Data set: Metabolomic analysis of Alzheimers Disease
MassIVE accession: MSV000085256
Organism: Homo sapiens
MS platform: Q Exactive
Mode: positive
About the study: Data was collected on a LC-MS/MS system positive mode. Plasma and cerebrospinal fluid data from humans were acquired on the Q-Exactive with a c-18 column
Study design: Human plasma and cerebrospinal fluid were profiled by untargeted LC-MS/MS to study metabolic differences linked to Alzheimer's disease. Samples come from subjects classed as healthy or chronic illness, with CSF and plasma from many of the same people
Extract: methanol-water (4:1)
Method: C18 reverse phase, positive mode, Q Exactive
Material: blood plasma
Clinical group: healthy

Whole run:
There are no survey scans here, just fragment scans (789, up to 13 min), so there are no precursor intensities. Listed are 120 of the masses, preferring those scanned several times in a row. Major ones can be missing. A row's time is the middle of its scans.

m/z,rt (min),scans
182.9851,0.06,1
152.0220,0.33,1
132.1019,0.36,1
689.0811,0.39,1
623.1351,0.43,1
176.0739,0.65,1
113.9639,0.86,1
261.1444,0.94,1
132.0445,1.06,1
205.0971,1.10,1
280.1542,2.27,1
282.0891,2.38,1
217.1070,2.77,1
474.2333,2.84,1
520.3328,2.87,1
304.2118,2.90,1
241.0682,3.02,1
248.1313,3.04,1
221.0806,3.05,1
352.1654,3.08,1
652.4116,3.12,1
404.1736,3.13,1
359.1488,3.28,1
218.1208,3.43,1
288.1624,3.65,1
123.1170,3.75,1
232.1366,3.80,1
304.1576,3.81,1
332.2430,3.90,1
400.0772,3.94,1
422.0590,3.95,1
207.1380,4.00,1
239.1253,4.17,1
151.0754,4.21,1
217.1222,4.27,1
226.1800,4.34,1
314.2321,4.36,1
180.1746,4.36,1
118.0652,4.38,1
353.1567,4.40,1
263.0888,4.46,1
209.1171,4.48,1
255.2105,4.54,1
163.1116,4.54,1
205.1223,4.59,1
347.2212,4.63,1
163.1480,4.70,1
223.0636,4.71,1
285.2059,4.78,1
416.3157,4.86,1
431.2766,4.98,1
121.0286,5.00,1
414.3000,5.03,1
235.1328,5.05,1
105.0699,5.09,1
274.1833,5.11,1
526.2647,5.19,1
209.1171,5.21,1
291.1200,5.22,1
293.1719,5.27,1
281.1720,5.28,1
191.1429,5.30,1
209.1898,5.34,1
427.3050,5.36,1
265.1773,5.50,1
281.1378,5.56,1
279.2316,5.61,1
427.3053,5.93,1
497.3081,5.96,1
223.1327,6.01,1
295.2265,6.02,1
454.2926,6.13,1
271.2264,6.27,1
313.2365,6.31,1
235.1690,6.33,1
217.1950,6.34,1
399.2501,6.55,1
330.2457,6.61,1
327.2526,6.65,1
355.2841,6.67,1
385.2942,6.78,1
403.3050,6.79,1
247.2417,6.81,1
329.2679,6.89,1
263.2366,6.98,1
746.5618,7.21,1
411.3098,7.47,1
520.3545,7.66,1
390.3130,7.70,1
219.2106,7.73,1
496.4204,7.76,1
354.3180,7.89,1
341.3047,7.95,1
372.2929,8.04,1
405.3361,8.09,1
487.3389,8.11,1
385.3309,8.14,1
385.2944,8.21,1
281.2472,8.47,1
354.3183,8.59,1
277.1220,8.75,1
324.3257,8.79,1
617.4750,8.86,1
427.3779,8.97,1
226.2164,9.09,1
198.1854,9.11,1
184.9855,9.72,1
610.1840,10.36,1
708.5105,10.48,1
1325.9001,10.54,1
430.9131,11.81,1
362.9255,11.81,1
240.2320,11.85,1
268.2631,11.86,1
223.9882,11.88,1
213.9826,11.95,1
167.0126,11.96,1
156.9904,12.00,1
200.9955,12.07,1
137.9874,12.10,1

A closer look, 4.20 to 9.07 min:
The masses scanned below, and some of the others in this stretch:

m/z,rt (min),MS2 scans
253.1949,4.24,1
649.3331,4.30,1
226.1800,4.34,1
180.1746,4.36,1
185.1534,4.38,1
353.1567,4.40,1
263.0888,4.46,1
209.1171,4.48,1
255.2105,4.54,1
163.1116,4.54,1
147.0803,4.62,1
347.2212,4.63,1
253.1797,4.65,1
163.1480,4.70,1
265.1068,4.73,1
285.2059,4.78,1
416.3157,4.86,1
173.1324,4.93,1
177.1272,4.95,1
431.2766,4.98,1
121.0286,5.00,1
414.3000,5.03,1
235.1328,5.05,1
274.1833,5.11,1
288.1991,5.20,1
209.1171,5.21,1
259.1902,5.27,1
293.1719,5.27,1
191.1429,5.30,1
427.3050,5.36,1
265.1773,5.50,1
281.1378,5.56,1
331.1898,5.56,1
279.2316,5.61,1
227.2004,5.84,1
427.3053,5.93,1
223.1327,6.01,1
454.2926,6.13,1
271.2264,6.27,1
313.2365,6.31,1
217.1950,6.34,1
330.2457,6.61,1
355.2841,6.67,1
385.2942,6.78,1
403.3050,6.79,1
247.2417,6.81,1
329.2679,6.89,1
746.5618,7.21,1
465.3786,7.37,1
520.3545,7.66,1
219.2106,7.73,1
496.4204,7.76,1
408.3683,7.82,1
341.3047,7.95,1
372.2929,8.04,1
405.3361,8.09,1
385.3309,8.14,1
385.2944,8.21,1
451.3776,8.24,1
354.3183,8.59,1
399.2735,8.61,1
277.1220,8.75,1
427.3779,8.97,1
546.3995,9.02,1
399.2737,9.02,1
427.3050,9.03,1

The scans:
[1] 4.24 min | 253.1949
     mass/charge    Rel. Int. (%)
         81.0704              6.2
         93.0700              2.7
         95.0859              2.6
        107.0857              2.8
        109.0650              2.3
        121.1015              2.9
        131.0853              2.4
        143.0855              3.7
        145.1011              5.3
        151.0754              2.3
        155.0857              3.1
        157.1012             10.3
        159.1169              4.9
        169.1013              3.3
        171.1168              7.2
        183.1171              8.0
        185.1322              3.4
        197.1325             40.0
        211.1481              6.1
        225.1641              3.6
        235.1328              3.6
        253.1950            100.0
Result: The ion is C19H25+.
Fragment ions:
- 81.0704: C6H9+
- 93.0700: C7H9+
- 95.0859: C7H11+
- 107.0857: C8H11+
- 121.1015: C9H13+
- 131.0853: C10H11+
- 143.0855: C11H11+
- 145.1011: C11H13+
- 155.0857: C12H11+ (C7H14 lost)
- 157.1012: C12H13+ (C7H12 lost)
- 159.1169: C12H15+ (C7H10 lost)
- 169.1013: C13H13+ (C6H12 lost)
- 171.1168: C13H15+ (C6H10 lost)
- 183.1171: C14H15+ (C5H10 lost)
- 185.1322: C14H17+ (C5H8 lost)
- 197.1325: C15H17+ (C4H8 lost)
- 211.1481: C16H19+ (C3H6 lost)
- 225.1641: C17H21+ (C2H4 lost)
- 253.1950: C19H25+ precursor

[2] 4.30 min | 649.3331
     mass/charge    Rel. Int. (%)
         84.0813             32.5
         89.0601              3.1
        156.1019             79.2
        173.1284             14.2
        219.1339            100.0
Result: Ranked ion formulas (unconfirmed): C33H49N2O11+ 0.30. By mass alone: 156.1019 C8H14NO2+, 84.0813 C5H10N+. Possible markers: 84.0813 (lysine or pipecolate immonium).

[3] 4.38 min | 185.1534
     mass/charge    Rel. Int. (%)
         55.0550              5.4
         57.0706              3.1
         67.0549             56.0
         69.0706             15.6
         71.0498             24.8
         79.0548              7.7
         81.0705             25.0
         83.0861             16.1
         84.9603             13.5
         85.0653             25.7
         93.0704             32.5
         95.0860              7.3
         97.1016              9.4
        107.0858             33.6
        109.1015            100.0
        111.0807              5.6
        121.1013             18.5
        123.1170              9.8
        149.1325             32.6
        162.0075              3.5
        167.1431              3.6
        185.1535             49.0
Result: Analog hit: 3-hydroxy-4-decenoic acid | CCCCCC=CC(O)CC(=O)O | [M+H-H2O]+ | delta +16.0313 | +CH4. That gives C11H21O2+. Treat the relationship as a lead only.
Fragment ions:
- 55.0550: C4H7+
- 57.0706: C4H9+
- 67.0549: C5H7+
- 69.0706: C5H9+
- 71.0498: C4H7O+
- 79.0548: C6H7+
- 81.0705: C6H9+
- 83.0861: C6H11+
- 85.0653: C5H9O+
- 93.0704: C7H9+
- 95.0860: C7H11+ (C4H10O2 lost)
- 97.1016: C7H13+ (C4H8O2 lost)
- 107.0858: C8H11+
- 109.1015: C8H13+ (C3H8O2 lost)
- 111.0807: C7H11O+ (C4H10O lost)
- 121.1013: C9H13+
- 123.1170: C9H15+ (C2H6O2 lost)
- 149.1325: C11H17+ (2 H2O lost)
- 167.1431: C11H19O+ (H2O lost)
- 185.1535: C11H21O2+ precursor

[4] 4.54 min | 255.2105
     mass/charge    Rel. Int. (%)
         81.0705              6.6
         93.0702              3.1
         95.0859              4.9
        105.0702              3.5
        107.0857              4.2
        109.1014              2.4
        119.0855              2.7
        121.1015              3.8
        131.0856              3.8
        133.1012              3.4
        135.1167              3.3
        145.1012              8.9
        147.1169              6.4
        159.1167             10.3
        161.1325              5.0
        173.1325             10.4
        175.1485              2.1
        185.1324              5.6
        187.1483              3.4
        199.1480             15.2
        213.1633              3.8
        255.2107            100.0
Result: The ion is C19H27+.
Fragment ions:
- 81.0705: C6H9+
- 93.0702: C7H9+
- 95.0859: C7H11+
- 105.0702: C8H9+
- 107.0857: C8H11+
- 109.1014: C8H13+
- 119.0855: C9H11+
- 121.1015: C9H13+
- 131.0856: C10H11+
- 133.1012: C10H13+
- 135.1167: C10H15+
- 145.1012: C11H13+
- 147.1169: C11H15+
- 159.1167: C12H15+ (C7H12 lost)
- 161.1325: C12H17+ (C7H10 lost)
- 173.1325: C13H17+ (C6H10 lost)
- 175.1485: C13H19+ (C6H8 lost)
- 185.1324: C14H17+ (C5H10 lost)
- 187.1483: C14H19+ (C5H8 lost)
- 199.1480: C15H19+ (C4H8 lost)
- 255.2107: C19H27+ precursor

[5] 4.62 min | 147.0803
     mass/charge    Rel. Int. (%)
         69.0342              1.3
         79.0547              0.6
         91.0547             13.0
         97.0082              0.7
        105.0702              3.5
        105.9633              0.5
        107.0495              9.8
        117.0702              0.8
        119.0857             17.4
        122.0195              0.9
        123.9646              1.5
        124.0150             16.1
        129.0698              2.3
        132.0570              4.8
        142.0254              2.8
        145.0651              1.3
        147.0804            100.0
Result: The ion is C10H11O+.
Fragment ions:
- 69.0342: C4H5O+ (C6H6 lost)
- 91.0547: C7H7+ (C3H4O lost)
- 105.0702: C8H9+ (C2H2O lost)
- 107.0495: C7H7O+ (C3H4 lost)
- 117.0702: C9H9+ (CH2O lost)
- 119.0857: C9H11+ (CO lost)
- 129.0698: C10H9+ (H2O lost)
- 132.0570: C9H8O+•
- 147.0804: C10H11O+ precursor

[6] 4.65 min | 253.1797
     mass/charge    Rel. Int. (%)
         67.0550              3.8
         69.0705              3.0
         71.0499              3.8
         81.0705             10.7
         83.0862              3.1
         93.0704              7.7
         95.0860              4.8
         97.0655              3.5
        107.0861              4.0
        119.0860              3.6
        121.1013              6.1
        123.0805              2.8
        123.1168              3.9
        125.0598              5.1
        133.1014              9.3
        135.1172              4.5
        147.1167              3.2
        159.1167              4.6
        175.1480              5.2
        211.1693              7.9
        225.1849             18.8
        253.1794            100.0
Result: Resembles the [M+H-2H2O]+ spectrum of 5-hydroxyculmorin (CC1(C)C(O)CCC2(C)C3C(O)CC2(C)C(O)C31, m/z 219.1743); the precursor differs by +H2O2. Ion formula C15H25O3+. The link is tentative.
Fragment ions:
- 67.0550: C5H7+
- 69.0705: C5H9+
- 71.0499: C4H7O+
- 81.0705: C6H9+
- 83.0862: C6H11+
- 93.0704: C7H9+
- 95.0860: C7H11+
- 97.0655: C6H9O+
- 107.0861: C8H11+
- 119.0860: C9H11+
- 121.1013: C9H13+
- 123.0805: C8H11O+
- 123.1168: C9H15+
- 125.0598: C7H9O2+
- 133.1014: C10H13+
- 135.1172: C10H15+
- 147.1167: C11H15+
- 159.1167: C12H15+
- 175.1480: C13H19+ (C2H6O3 lost)
- 211.1693: C13H23O2+ (C2H2O lost)
- 225.1849: C14H25O2+ (CO lost)
- 253.1794: C15H25O3+ precursor

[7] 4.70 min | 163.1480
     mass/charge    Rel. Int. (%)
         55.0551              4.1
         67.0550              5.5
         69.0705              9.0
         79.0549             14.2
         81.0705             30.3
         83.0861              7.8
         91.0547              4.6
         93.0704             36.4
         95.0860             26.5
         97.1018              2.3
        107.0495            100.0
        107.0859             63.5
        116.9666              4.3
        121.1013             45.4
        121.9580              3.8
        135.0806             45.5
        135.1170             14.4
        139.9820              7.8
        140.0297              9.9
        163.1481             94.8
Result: The ion is C12H19+.
Fragment ions:
- 55.0551: C4H7+
- 67.0550: C5H7+ (C7H12 lost)
- 69.0705: C5H9+ (C7H10 lost)
- 79.0549: C6H7+ (C6H12 lost)
- 81.0705: C6H9+ (C6H10 lost)
- 83.0861: C6H11+ (C6H8 lost)
- 91.0547: C7H7+ (C5H12 lost)
- 93.0704: C7H9+ (C5H10 lost)
- 95.0860: C7H11+ (C5H8 lost)
- 107.0859: C8H11+ (C4H8 lost)
- 121.1013: C9H13+ (C3H6 lost)
- 135.1170: C10H15+ (C2H4 lost)
- 163.1481: C12H19+ precursor

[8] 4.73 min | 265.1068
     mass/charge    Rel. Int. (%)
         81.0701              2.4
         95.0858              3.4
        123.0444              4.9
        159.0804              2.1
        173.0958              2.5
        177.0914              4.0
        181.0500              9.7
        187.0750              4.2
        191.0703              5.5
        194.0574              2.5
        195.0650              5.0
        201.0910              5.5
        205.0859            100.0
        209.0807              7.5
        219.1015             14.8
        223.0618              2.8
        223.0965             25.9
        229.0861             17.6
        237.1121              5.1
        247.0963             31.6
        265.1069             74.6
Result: The ion is C14H17O5+.
Fragment ions:
- 123.0444: C7H7O2+
- 177.0914: C11H13O2+ (C3H4O3 lost)
- 181.0500: C9H9O4+ (C5H8O lost)
- 187.0750: C12H11O2+ (C2H6O3 lost)
- 191.0703: C11H11O3+ (C3H6O2 lost)
- 195.0650: C10H11O4+ (C4H6O lost)
- 201.0910: C13H13O2+ (CH2O2 + H2O lost)
- 205.0859: C12H13O3+ (C2H4O2 lost)
- 209.0807: C11H13O4+ (C3H4O lost)
- 219.1015: C13H15O3+ (CH2O2 lost)
- 223.0965: C12H15O4+ (C2H2O lost)
- 229.0861: C14H13O3+ (2 H2O lost)
- 237.1121: C13H17O4+ (CO lost)
- 247.0963: C14H15O4+ (H2O lost)
- 265.1069: C14H17O5+ precursor

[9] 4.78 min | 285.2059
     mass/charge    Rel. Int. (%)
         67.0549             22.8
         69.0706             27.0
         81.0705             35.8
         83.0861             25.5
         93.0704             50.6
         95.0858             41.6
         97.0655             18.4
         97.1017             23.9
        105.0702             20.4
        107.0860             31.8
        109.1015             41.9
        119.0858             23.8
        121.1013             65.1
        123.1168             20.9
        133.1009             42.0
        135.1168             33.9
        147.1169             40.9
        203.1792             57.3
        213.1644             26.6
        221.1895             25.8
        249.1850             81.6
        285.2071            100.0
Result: The ion is C16H29O4+.
Fragment ions:
- 67.0549: C5H7+
- 69.0706: C5H9+
- 81.0705: C6H9+
- 83.0861: C6H11+
- 93.0704: C7H9+
- 95.0858: C7H11+
- 97.0655: C6H9O+
- 97.1017: C7H13+
- 105.0702: C8H9+
- 107.0860: C8H11+
- 109.1015: C8H13+
- 119.0858: C9H11+
- 121.1013: C9H13+
- 123.1168: C9H15+
- 133.1009: C10H13+
- 135.1168: C10H15+
- 147.1169: C11H15+
- 203.1792: C15H23+
- 213.1644: C16H21+
- 249.1850: C16H25O2+ (2 H2O lost)
- 285.2071: C16H29O4+ precursor

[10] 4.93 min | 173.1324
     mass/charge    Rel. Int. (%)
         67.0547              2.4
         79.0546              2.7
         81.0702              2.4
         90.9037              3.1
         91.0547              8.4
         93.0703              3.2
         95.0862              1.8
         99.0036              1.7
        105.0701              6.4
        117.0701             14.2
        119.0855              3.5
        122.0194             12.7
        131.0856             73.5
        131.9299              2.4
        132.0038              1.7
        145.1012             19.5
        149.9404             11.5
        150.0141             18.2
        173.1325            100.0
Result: The ion is C13H17+.
Chance of each structure for C13H18O [M+H-H2O]+:
- 10-tetracyclo[6.4.0.04,12.05,9]dodec-10-enylmethanol, OCC1=CC2C3CCC2C2CCC3C12 0.05
- 2,3,4,5,6,7,8,9-octahydro-1H-fluoren-9-ol, OC1C2=C(CCCC2)C2=C1CCCC2 0.05
- other 0.90
Fragment ions:
- 91.0547: C7H7+ (C6H10 lost)
- 93.0703: C7H9+ (C6H8 lost)
- 105.0701: C8H9+ (C5H8 lost)
- 117.0701: C9H9+ (C4H8 lost)
- 119.0855: C9H11+ (C4H6 lost)
- 131.0856: C10H11+ (C3H6 lost)
- 145.1012: C11H13+ (C2H4 lost)
- 173.1325: C13H17+ precursor

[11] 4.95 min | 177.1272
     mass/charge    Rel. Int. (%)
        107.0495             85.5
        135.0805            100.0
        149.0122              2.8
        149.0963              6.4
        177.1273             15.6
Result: The ion is C12H17O+.
Fragment ions:
- 107.0495: C7H7O+ (C5H10 lost)
- 135.0805: C9H11O+ (C3H6 lost)
- 149.0963: C10H13O+ (C2H4 lost)
- 177.1273: C12H17O+ precursor

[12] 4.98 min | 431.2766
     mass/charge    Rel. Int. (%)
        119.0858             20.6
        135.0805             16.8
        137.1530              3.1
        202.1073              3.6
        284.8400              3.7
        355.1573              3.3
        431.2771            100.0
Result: Ion formula probably C24H40NaO5+.
Fragment ions:
- 119.0858: C9H11+
- 135.0805: C9H11O+
- 431.2771: C24H40NaO5+ precursor

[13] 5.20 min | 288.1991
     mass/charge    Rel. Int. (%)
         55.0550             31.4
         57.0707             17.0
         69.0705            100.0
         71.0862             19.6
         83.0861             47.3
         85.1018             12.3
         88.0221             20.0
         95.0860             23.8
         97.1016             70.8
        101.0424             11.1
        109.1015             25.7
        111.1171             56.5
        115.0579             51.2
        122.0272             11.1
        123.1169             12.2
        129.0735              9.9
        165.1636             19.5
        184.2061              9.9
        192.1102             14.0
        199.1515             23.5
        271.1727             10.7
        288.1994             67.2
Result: Likely formula C15H29NO2S ([M+H]+, ion C15H30NO2S+).
Chance of each structure for C15H29NO2S [M+H]+:
- 2-undecyl-1,3-thiazolidine-4-carboxylic Acid, CCCCCCCCCCCC1NC(C(=O)O)CS1 0.21
- CCCCCCCCCC=CCNC(CS)C(=O)O (in silico) 0.15
- other 0.64
Fragment ions:
- 55.0550: C4H7+
- 57.0707: C4H9+
- 69.0705: C5H9+
- 71.0862: C5H11+
- 83.0861: C6H11+
- 85.1018: C6H13+
- 88.0221: C3H6NS+
- 95.0860: C7H11+
- 97.1016: C7H13+
- 101.0424: C5H9S+
- 109.1015: C8H13+
- 111.1171: C8H15+
- 115.0579: C6H11S+
- 122.0272: C3H8NO2S+
- 123.1169: C9H15+
- 129.0735: C7H13S+
- 165.1636: C12H21+
- 184.2061: C12H26N+
- 199.1515: C12H23S+ (C3H7NO2 lost)
- 271.1727: C15H27O2S+ (NH3 lost)
- 288.1994: C15H30NO2S+ precursor

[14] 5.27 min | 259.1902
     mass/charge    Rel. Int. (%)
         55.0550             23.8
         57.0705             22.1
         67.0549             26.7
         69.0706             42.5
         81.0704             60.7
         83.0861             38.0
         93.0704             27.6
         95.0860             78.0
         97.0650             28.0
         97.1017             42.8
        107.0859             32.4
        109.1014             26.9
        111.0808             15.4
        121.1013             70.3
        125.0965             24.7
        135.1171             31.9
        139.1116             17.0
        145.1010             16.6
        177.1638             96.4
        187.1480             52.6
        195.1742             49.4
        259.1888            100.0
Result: Level 3: related to the [M+H]+ ion of Brassylic acid, O=C(O)CCCCCCCCCCCC(=O)O, with +CH2 (+14.0157 Da). Likely C14H26O4, observed as [M+H]+. Probably one more CH2 (methylated form or homolog); the site is not known. The link is tentative.
Fragment ions:
- 55.0550: C4H7+
- 57.0705: C4H9+
- 67.0549: C5H7+
- 69.0706: C5H9+
- 81.0704: C6H9+
- 83.0861: C6H11+
- 93.0704: C7H9+
- 95.0860: C7H11+
- 97.0650: C6H9O+
- 97.1017: C7H13+
- 107.0859: C8H11+
- 109.1014: C8H13+
- 111.0808: C7H11O+
- 121.1013: C9H13+
- 125.0965: C8H13O+
- 135.1171: C10H15+
- 139.1116: C9H15O+
- 145.1010: C11H13+
- 177.1638: C13H21+
- 187.1480: C14H19+
- 195.1742: C13H23O+ (CH2O2 + H2O lost)
- 259.1888: C14H27O4+ precursor

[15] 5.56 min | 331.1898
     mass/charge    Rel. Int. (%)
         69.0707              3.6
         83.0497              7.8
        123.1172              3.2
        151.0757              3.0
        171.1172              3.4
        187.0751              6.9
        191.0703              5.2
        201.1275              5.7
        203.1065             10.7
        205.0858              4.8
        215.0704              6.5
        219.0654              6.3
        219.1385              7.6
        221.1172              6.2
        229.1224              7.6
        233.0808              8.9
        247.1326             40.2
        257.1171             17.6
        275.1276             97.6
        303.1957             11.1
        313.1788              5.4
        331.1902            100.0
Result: The ion is C20H27O4+.

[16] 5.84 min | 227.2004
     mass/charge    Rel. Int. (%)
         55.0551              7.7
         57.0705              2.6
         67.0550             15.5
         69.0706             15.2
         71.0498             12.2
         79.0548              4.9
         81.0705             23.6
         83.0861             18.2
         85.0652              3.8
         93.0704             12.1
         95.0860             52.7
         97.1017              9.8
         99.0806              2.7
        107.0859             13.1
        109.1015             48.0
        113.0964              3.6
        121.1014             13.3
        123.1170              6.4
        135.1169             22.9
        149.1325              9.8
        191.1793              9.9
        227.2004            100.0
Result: Likely formula C14H26O2 ([M+H]+, ion C14H27O2+).
Chance of each structure for C14H26O2 [M+H]+:
- oxacyclopentadecan-8-one, O=C1CCCCCCCOCCCCCC1 0.06
- 14-hydroxytetradec-9-en-2-one, CC(=O)CCCCCCC=CCCCCO 0.05
- tetradeca-5,9-diene-1,14-diol, OCCCCC=CCCC=CCCCCO 0.04
- other 0.85
Fragment ions:
- 55.0551: C4H7+
- 57.0705: C4H9+
- 67.0550: C5H7+
- 69.0706: C5H9+
- 71.0498: C4H7O+
- 79.0548: C6H7+
- 81.0705: C6H9+
- 83.0861: C6H11+
- 85.0652: C5H9O+
- 93.0704: C7H9+
- 95.0860: C7H11+
- 97.1017: C7H13+
- 99.0806: C6H11O+
- 107.0859: C8H11+
- 109.1015: C8H13+
- 113.0964: C7H13O+
- 121.1014: C9H13+
- 123.1170: C9H15+
- 149.1325: C11H17+
- 191.1793: C14H23+ (2 H2O lost)
- 227.2004: C14H27O2+ precursor

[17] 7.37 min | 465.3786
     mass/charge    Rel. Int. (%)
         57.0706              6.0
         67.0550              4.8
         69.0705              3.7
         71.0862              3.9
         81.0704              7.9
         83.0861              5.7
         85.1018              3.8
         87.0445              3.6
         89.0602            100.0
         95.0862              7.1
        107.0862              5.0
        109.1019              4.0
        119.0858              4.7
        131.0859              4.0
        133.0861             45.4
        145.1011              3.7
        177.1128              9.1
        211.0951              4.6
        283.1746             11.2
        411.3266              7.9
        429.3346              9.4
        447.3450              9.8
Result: Likely formula C25H52O7 ([M+H]+, ion C25H53O7+).
Chance of each structure for C25H52O7 [M+H]+:
- CCCCCCCCCCCCCOCCOCCOCCOCCOCCOCCO 0.28
- other 0.72
Fragment ions:
- 57.0706: C4H9+
- 67.0550: C5H7+
- 81.0704: C6H9+
- 83.0861: C6H11+
- 95.0862: C7H11+
- 107.0862: C8H11+
- 119.0858: C9H11+

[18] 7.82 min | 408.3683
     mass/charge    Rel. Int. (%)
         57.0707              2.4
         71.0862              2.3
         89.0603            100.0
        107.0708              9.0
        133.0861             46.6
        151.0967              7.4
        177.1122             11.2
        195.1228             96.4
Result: Tentatively 2-[2-[2-(2-tetradecoxyethoxy)ethoxy]ethoxy]ethanol, CCCCCCCCCCCCCCOCCOCCOCCOCCO or a related isomer (C22H46O5, [M+NH4]+).
Fragment ions:
- 107.0708: C4H11O3+
- 151.0967: C6H15O4+
- 195.1228: C8H19O5+

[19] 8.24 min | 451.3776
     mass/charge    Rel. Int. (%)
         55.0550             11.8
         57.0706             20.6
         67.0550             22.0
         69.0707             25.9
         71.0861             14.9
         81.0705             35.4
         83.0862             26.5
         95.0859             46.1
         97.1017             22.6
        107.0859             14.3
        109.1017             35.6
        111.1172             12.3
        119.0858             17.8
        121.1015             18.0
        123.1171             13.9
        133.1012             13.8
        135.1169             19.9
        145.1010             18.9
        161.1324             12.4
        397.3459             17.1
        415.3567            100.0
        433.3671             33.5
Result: The ion is C28H51O4+.
Fragment ions:
- 55.0550: C4H7+
- 57.0706: C4H9+
- 67.0550: C5H7+
- 69.0707: C5H9+
- 71.0861: C5H11+
- 81.0705: C6H9+
- 83.0862: C6H11+
- 95.0859: C7H11+
- 97.1017: C7H13+
- 107.0859: C8H11+
- 109.1017: C8H13+
- 111.1172: C8H15+
- 119.0858: C9H11+
- 121.1015: C9H13+
- 123.1171: C9H15+
- 133.1012: C10H13+
- 135.1169: C10H15+
- 145.1010: C11H13+
- 161.1324: C12H17+

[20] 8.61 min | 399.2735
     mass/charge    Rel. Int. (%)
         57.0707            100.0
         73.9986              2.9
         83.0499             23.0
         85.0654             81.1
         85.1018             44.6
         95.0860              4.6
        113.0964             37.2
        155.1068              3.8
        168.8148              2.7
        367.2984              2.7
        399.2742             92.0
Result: Ion formula probably C22H39O6+.
Chance of each structure for C22H40O7 [M+H-H2O]+:
- CCCCCCC(=O)OCC(CO)(COC(=O)CCCC)COC(=O)CCCC (in silico) 0.11
- other 0.89
Fragment ions:
- 57.0707: C4H9+
- 83.0499: C5H7O+
- 85.0654: C5H9O+
- 85.1018: C6H13+
- 95.0860: C7H11+
- 113.0964: C7H13O+
- 399.2742: C22H39O6+ precursor

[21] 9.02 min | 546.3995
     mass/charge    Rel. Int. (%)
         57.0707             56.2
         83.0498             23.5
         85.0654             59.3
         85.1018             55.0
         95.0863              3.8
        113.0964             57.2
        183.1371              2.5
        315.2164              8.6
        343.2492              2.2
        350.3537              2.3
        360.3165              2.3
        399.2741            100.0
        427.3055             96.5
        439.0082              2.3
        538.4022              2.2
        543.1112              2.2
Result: Ranked ion formulas (unconfirmed): C29H56NO8+ 0.79. If C29H56NO8+: assigned product ions: 427.3055 C24H43O6+, 399.2741 C22H39O6+, 113.0964 C7H13O+, 85.1018 C6H13+, 85.0654 C5H9O+, 83.0498 C5H7O+, 57.0707 C4H9+.

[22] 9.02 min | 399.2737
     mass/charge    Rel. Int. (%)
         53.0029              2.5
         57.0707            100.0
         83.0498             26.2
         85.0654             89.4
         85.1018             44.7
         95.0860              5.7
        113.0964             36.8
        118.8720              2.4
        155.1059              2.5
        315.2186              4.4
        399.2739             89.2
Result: Ion formula probably C22H39O6+.
Chance of each structure for C22H40O7 [M+H-H2O]+:
- CCCCCCC(=O)OCC(CO)(COC(=O)CCCC)COC(=O)CCCC (in silico) 0.11
- other 0.89
Fragment ions:
- 57.0707: C4H9+
- 83.0498: C5H7O+
- 85.0654: C5H9O+
- 85.1018: C6H13+
- 95.0860: C7H11+
- 113.0964: C7H13O+
- 399.2739: C22H39O6+ precursor

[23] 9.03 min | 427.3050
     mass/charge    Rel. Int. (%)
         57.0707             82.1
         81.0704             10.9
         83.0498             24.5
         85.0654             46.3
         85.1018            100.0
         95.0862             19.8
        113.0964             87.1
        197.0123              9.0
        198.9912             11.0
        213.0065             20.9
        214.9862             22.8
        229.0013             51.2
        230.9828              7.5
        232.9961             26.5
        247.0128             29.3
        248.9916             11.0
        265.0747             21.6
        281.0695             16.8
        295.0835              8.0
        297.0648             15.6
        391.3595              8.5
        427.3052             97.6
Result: By mass alone: 113.0964 C7H13O+, 95.0862 C7H11+, 85.1018 C6H13+, 85.0654 C5H9O+, 83.0498 C5H7O+, 81.0704 C6H9+.

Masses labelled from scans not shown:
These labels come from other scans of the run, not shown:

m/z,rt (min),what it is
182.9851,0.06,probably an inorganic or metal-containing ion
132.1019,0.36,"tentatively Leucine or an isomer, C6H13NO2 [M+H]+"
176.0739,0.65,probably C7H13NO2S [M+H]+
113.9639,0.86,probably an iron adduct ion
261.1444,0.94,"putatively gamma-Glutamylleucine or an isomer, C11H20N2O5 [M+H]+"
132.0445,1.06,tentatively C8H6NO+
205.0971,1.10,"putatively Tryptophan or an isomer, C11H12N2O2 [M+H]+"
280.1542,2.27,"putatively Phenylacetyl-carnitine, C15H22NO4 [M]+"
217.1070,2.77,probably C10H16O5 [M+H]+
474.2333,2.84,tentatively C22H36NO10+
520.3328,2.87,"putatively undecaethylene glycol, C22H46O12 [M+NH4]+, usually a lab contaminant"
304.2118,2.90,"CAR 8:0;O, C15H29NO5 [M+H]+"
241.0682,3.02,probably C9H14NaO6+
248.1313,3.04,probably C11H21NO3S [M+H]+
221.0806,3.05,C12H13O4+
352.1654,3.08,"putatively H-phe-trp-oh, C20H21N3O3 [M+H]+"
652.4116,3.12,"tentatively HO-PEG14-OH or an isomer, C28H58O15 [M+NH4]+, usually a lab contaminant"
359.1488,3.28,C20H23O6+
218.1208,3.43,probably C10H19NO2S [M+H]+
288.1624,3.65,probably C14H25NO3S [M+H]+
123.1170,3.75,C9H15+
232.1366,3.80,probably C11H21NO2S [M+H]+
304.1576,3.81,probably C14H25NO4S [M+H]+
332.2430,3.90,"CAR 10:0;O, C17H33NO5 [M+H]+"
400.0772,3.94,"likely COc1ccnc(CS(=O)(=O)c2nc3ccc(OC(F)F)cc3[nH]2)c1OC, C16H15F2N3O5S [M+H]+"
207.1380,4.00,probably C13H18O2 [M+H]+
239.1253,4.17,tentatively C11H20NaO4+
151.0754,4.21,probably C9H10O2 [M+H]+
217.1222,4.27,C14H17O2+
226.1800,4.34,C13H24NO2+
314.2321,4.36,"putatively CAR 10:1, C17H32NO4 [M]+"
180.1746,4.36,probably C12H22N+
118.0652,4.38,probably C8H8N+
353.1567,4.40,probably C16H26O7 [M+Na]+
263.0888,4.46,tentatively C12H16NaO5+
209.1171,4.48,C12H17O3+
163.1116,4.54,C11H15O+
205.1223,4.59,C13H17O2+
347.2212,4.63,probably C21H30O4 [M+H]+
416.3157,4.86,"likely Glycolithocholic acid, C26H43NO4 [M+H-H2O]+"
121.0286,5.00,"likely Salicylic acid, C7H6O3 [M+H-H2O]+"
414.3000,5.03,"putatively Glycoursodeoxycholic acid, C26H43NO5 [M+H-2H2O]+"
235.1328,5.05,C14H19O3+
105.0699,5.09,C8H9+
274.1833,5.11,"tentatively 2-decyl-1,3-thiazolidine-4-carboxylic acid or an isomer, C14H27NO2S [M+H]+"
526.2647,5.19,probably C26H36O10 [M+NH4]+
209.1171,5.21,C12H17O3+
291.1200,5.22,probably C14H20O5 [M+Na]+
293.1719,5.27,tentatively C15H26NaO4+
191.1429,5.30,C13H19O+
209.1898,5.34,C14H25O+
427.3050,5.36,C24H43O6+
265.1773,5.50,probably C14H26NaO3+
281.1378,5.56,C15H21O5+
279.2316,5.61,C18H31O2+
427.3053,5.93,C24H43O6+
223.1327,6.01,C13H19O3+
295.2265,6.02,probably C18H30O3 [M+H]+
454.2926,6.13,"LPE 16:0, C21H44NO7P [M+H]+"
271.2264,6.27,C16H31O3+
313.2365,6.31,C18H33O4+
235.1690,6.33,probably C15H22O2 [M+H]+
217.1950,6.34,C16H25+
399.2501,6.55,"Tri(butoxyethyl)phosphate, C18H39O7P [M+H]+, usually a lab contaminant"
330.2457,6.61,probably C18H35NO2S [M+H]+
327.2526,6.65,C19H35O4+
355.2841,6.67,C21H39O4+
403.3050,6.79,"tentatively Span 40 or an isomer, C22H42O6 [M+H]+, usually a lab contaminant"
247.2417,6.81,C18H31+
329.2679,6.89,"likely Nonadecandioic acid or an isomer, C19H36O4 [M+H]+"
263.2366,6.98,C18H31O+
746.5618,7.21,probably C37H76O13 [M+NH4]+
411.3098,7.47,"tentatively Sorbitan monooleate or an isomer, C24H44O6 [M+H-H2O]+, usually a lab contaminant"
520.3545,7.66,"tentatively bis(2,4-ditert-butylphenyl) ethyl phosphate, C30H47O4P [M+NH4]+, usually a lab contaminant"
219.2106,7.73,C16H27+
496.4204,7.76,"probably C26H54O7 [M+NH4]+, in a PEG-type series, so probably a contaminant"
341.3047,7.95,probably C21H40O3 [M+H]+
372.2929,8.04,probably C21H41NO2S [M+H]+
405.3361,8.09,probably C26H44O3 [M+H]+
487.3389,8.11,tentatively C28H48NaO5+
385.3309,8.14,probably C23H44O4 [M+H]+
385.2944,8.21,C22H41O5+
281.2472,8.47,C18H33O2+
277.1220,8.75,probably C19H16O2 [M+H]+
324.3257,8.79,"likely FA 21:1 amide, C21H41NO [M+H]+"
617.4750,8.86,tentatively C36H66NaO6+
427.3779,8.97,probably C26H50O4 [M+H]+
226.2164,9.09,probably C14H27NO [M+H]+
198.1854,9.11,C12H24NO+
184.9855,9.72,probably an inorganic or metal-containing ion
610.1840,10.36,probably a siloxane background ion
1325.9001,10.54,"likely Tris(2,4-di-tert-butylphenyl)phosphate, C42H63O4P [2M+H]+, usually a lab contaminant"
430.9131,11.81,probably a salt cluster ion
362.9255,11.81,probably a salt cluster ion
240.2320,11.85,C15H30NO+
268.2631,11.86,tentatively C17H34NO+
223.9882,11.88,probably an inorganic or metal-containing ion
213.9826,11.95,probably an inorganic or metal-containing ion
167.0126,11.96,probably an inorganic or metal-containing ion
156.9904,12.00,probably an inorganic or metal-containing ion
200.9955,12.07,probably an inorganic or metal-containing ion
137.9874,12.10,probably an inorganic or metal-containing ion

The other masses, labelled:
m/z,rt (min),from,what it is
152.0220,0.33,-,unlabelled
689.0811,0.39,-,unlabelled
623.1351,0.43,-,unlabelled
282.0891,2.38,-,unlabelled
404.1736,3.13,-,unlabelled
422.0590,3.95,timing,probably [M+Na]+ of the molecule that gives 400.0772 (C16H15F2N3O5S)
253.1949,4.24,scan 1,C19H25+
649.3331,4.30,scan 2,unlabelled
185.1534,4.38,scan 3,C11H21O2+
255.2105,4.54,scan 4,C19H27+
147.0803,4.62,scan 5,C10H11O+
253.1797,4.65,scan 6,C15H25O3+
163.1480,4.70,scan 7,C12H19+
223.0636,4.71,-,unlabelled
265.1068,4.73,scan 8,C14H17O5+
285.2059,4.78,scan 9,C16H29O4+
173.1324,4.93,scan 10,C13H17+
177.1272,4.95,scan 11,C12H17O+
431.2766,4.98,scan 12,tentatively C24H40NaO5+
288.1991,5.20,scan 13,probably C15H29NO2S [M+H]+
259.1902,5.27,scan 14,probably C14H26O4 [M+H]+
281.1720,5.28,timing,probably [M+Na]+ of the molecule that gives 259.1902 (C14H26O4)
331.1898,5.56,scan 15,probably C20H27O4+
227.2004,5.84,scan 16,probably C14H26O2 [M+H]+
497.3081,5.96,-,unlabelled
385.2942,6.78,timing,"probably [M+H-H2O]+ of the molecule that gives 403.3050 (tentatively Span 40 or an isomer), usually a lab contaminant"
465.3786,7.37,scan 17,probably C25H52O7 [M+H]+
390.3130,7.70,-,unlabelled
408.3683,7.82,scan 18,"tentatively 2-[2-[2-(2-tetradecoxyethoxy)ethoxy]ethoxy]ethanol or an isomer, C22H46O5 [M+NH4]+, usually a lab contaminant"
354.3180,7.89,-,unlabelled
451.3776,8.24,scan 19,C28H51O4+
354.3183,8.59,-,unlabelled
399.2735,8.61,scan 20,tentatively C22H39O6+
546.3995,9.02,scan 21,unlabelled
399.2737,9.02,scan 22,tentatively C22H39O6+
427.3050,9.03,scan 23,unlabelled
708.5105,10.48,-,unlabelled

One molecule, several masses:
- At 3.94 min, 2 masses probably come from one molecule, likely COc1ccnc(CS(=O)(=O)c2nc3ccc(OC(F)F)cc3[nH]2)c1OC (C16H15F2N3O5S): 400.0772 [M+H]+ and 422.0590 [M+Na]+.
- At 5.27 min, 2 masses probably come from one molecule, C14H26O4: 259.1902 [M+H]+ and 281.1720 [M+Na]+.
- At 6.79 min, 2 masses probably come from one molecule, tentatively Span 40 or an isomer (C22H42O6), usually a lab contaminant: 403.3050 [M+H]+ and 385.2942 [M+H-H2O]+.